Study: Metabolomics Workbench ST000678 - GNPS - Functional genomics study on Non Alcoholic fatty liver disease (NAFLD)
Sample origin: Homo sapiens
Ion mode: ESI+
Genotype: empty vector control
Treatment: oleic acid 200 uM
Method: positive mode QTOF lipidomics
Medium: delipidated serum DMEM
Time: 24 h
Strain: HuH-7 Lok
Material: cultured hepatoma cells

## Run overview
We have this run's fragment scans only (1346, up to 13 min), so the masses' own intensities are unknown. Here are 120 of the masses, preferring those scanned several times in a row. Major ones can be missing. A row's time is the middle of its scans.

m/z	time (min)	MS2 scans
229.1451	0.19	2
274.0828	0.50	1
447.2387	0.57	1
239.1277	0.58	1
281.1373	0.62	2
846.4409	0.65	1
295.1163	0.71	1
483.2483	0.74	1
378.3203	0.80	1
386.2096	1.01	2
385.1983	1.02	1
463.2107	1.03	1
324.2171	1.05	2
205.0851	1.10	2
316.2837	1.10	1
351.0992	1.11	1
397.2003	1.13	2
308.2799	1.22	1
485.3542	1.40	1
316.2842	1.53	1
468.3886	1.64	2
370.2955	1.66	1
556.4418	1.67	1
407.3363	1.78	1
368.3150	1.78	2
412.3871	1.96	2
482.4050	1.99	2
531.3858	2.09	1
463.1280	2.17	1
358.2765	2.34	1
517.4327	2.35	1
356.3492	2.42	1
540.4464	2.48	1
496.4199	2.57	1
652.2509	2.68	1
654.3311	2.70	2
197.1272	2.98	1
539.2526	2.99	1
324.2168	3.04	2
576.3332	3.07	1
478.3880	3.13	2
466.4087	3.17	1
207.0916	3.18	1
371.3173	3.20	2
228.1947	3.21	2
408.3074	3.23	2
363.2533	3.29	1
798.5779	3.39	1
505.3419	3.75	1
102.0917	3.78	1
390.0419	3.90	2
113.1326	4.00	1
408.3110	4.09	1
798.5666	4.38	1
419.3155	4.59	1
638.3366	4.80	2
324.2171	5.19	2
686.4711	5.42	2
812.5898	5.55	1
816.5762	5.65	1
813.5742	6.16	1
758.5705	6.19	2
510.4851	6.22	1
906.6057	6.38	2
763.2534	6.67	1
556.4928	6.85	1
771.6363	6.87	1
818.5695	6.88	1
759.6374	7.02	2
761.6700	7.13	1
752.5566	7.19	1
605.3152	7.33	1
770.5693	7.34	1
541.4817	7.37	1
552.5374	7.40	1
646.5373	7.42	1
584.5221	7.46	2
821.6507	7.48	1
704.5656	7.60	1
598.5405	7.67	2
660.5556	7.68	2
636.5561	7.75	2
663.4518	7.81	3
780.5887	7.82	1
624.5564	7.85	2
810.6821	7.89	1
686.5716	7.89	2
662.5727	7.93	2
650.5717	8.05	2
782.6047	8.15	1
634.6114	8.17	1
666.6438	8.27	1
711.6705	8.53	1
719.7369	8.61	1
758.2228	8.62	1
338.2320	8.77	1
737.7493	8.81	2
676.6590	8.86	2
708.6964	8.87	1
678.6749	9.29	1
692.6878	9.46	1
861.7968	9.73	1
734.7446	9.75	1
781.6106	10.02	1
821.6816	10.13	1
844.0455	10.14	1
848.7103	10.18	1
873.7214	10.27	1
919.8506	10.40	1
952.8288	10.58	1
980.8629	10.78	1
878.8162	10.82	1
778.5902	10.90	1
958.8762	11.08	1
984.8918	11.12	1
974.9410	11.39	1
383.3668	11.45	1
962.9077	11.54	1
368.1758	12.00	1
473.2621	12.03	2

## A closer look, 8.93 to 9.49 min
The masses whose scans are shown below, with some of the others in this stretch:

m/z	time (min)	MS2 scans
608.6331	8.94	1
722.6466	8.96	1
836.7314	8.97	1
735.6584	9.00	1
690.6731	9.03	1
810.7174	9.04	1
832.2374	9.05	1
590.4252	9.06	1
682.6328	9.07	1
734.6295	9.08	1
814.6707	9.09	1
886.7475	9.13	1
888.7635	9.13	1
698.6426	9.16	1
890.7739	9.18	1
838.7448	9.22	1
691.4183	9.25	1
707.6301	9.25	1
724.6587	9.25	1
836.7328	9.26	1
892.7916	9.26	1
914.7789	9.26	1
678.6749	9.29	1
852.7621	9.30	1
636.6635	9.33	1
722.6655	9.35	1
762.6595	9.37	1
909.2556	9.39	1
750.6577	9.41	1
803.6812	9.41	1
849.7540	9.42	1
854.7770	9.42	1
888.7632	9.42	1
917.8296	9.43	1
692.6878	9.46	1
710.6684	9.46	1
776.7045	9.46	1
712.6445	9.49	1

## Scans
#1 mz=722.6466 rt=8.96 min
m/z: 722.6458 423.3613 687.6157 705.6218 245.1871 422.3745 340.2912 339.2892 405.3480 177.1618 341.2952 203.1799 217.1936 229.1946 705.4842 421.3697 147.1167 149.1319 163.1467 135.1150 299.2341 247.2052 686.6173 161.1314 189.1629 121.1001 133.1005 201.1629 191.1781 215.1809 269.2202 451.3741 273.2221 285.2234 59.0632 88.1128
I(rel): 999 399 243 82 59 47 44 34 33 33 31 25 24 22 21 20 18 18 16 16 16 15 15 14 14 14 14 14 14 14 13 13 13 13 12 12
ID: Tentative composition C45H86NO5+. The selected precursor is its M+2 isotope peak.

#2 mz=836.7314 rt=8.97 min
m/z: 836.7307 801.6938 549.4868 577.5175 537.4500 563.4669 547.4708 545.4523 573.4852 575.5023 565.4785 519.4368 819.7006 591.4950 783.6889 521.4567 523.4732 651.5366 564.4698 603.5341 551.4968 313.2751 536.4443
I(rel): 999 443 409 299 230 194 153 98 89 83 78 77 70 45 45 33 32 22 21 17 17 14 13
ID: Tentative composition C51H98NO7+.
Peak formulas, by exact mass:
- 836.7307 = precursor
- 819.7006 = C51H95O7+
- 801.6938 = C51H93O6+
- 783.6889 = C51H91O5+
- 591.4950 = C37H67O5+
- 577.5175 = C37H69O4+
- 575.5023 = C37H67O4+
- 565.4785 = C35H65O5+
- 563.4669 = C35H63O5+
- 549.4868 = C35H65O4+
- 547.4708 = C35H63O4+
- 537.4500 = C33H61O5+
- 523.4732 = C33H63O4+
- 521.4567 = C33H61O4+
- 519.4368 = C33H59O4+

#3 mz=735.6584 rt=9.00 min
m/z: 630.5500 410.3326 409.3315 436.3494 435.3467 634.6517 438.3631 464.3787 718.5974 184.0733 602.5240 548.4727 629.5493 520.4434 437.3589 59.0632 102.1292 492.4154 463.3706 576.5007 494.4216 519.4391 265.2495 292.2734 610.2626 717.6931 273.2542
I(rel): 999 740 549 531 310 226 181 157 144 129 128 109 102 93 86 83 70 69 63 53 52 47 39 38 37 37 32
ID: Ion formula C45H87N2O5+; adduct and structure open. Another ion of the same compound would help confirm this.

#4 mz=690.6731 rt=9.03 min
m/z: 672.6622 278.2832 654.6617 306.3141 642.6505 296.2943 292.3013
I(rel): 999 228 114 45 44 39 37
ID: Ion C45H88NO3+, likely [M+H]+ of C45H87NO3; structure open. A better scan would help confirm this.
Peak formulas, by exact mass:
- 672.6622 = C45H86NO2+
- 642.6505 = C44H84NO+
- 306.3141 = C21H40N+
- 278.2832 = C19H36N+

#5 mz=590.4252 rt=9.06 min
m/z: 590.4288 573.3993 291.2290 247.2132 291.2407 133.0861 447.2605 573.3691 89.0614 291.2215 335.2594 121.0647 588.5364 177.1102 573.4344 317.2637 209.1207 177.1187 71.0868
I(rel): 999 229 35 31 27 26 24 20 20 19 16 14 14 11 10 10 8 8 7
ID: [M+NH4]+ of C31H56O9; a weak lead is CCCCCCCCCc1ccc(OCCOCCOCCOCCOCCOCCOCCOCCO)cc1 or something close to it.
Peak formulas, by exact mass:
- 590.4288 = precursor
- 573.3993 = C31H57O9+
- 447.2605 = C22H39O9+
- 121.0647 = C8H9O+
Ranked candidates for C31H56O9 [M+NH4]+:
- CCCCCCCCCc1ccc(OCCOCCOCCOCCOCCOCCOCCOCCO)cc1: 0.24
- CCCCCCC(C)(C)c1ccc(OCCOCCOCCOCCOCCOCCOCCOCCO)cc1: 0.11
- CCCCC(CCCC)c1ccc(OCCOCCOCCOCCOCCOCCOCCOCCO)cc1: 0.04
- CCC(C)CCC(CC)c1ccc(OCCOCCOCCOCCOCCOCCOCCOCCO)cc1: 0.04
- none of these: 0.57

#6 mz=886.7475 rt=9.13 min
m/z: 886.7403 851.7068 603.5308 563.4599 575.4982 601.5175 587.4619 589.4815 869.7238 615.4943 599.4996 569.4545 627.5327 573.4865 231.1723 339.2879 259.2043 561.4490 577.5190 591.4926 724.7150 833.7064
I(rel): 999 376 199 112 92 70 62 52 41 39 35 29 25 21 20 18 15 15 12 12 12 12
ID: Mass differences fit NH3 to 869.7238, H2O + NH3 to 851.7068. No formula scored well. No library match.

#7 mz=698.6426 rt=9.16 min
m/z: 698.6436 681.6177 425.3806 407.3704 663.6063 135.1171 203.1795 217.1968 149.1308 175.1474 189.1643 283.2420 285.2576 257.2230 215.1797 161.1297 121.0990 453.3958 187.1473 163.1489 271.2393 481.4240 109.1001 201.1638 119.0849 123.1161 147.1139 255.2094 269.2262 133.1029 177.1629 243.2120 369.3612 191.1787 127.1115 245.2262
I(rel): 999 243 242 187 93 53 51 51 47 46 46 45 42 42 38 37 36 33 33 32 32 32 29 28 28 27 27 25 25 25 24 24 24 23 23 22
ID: Ion C46H84NO3+, likely [M+NH4]+ of C46H80O3; structure open.
Peak formulas, by exact mass:
- 698.6436 = precursor
- 681.6177 = C46H81O3+
- 663.6063 = C46H79O2+
- 481.4240 = C33H55NO+•
- 453.3958 = C31H51NO+•
- 285.2576 = C21H33+
- 283.2420 = C21H31+
- 269.2262 = C20H29+
- 255.2094 = C19H27+
- 245.2262 = C18H29+
- 243.2120 = C18H27+
- 215.1797 = C16H23+
- 203.1795 = C15H23+
- 201.1638 = C15H21+
- 191.1787 = C14H23+
- 189.1643 = C14H21+
- 187.1473 = C14H19+
- 177.1629 = C13H21+
- 175.1474 = C13H19+
- 163.1489 = C12H19+
- 135.1171 = C10H15+
- 127.1115 = C8H15O+
- 123.1161 = C9H15+
- 119.0849 = C9H11+
- 109.1001 = C8H13+
Ranked candidates for C46H80O3 [M+NH4]+:
- C=C(C)C1CCC2(C)CCC3(C)C(CCC4C5(C)C(OC(=O)CCCCCCCCCCCCCCC)CC(O)C(C)(C)C5CCC43C)C12: 0.12
- Faradiol 3-palmitate, CCCCCCCCCCCCCCCC(=O)OC1CCC2(C)C(CCC3(C)C2CCC2C4C(C)C(C)=CCC4(C)C(O)CC23C)C1(C)C: 0.07
- none of these: 0.81

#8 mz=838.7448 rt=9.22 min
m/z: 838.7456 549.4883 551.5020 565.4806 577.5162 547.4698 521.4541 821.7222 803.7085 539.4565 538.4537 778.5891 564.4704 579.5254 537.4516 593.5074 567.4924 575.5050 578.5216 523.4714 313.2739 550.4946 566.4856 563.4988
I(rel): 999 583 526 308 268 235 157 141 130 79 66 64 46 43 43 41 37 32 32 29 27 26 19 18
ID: Ion C51H100NO7+, likely [M+NH4]+ of C51H96O7; structure open.
Peak formulas, by exact mass:
- 838.7456 = precursor
- 821.7222 = C51H97O7+
- 803.7085 = C51H95O6+
- 577.5162 = C37H69O4+
- 565.4806 = C35H65O5+
- 551.5020 = C35H67O4+
- 549.4883 = C35H65O4+
- 537.4516 = C33H61O5+
- 523.4714 = C33H63O4+
- 521.4541 = C33H61O4+
- 313.2739 = C19H37O3+

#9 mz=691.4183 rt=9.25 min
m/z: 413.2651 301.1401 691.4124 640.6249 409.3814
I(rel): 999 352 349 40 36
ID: Tentative composition C40H60NaO8+. A better scan would help confirm this.
Peak formulas, by exact mass:
- 691.4124 = precursor
- 301.1401 = C16H22NaO4+

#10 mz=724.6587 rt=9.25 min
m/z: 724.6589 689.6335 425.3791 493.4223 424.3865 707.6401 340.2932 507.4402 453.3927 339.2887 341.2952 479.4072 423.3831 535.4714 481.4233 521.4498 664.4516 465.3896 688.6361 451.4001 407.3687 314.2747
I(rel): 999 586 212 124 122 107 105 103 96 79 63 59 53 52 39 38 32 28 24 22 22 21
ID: Tentative composition C48H86NO3+. A better scan would help confirm this.

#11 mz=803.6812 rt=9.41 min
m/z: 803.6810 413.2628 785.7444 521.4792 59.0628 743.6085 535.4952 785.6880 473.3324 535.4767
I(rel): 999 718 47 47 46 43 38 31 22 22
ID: Tentative composition C49H91N2O6+. Another ion of the same compound would help confirm this.
Peak formulas, by exact mass:
- 803.6810 = precursor
- 413.2628 = C21H37N2O6+

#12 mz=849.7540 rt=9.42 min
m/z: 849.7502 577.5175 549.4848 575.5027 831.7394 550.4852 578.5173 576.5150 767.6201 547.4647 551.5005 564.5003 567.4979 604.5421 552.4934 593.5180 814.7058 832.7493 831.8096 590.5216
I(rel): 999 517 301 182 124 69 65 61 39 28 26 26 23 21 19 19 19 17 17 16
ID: Tentative composition C53H101O7+. Another ion of the same compound would help confirm this.
Peak formulas, by exact mass:
- 849.7502 = precursor
- 831.7394 = C53H99O6+
- 577.5175 = C37H69O4+
- 575.5027 = C37H67O4+
- 567.4979 = C35H67O5+
- 551.5005 = C35H67O4+
- 549.4848 = C35H65O4+

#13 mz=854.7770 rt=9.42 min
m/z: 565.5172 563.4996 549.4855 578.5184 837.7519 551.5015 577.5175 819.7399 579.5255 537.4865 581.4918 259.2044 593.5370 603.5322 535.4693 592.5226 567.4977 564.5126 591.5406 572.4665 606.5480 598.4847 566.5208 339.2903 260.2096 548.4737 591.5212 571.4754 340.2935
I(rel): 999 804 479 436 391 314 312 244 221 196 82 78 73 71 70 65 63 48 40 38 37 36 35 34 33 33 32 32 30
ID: Mass differences fit NH3 to 837.7519, H2O + NH3 to 819.7399. No formula scored well. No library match.

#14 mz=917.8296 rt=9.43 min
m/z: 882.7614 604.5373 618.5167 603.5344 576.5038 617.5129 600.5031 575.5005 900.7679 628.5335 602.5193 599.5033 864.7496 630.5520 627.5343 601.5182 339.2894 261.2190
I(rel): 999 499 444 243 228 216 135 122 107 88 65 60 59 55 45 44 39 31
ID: Tentative composition C57H109N2O6+. Another ion of the same compound would help confirm this.
Peak formulas, by exact mass:
- 618.5167 = C39H70O5+•
- 617.5129 = C39H69O5+
- 603.5344 = C39H71O4+

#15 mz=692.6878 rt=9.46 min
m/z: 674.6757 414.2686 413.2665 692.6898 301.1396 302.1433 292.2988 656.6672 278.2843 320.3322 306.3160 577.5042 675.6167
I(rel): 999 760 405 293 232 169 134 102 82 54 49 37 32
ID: Mass differences fit H2O to 674.6757, 2 H2O to 656.6672. No formula scored well. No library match.

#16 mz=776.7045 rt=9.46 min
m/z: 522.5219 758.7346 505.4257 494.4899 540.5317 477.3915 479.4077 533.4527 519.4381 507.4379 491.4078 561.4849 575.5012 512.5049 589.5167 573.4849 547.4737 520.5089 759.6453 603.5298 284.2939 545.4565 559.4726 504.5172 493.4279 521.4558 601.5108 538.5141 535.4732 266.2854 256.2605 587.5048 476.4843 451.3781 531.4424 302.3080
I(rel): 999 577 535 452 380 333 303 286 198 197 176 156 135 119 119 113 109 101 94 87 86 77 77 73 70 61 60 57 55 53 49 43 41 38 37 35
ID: Tentative composition C49H92NO5+. The selected precursor is its M+2 isotope peak.

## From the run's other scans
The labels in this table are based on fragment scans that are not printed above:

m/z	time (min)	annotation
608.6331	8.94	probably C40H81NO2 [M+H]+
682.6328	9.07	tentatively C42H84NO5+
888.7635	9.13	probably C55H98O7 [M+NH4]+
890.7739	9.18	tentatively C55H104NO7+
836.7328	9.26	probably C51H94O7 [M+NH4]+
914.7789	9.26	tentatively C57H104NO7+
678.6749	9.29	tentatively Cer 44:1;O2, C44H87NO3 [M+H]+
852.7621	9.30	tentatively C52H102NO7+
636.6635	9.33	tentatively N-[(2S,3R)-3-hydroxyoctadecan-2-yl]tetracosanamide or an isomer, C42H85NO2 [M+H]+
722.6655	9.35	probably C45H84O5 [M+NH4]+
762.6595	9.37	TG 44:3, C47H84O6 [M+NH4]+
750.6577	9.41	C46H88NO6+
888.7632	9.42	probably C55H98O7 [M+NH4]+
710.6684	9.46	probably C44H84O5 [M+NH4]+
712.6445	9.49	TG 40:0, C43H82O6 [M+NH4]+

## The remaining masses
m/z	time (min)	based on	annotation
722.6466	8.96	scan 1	perhaps an isotope peak of C45H86NO5+
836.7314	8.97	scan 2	tentatively C51H98NO7+
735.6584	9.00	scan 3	probably C45H87N2O5+
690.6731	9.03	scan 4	probably C45H87NO3 [M+H]+
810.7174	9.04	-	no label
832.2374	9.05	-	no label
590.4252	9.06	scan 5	tentatively CCCCCCCCCc1ccc(OCCOCCOCCOCCOCCOCCOCCOCCO)cc1 or an isomer, C31H56O9 [M+NH4]+, usually a lab contaminant
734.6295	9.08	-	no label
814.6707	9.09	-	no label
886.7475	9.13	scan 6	no label
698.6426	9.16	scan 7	probably C46H80O3 [M+NH4]+
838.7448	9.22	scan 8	probably C51H96O7 [M+NH4]+
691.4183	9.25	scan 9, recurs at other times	tentatively C40H60NaO8+ (perhaps background, or a peak's tail)
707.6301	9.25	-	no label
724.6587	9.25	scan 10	tentatively C48H86NO3+
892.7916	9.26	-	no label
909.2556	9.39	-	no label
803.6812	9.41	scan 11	tentatively C49H91N2O6+
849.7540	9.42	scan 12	tentatively C53H101O7+
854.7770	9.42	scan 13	no label
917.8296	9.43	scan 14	tentatively C57H109N2O6+
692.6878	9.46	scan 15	no label
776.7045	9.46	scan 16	perhaps an isotope peak of C49H92NO5+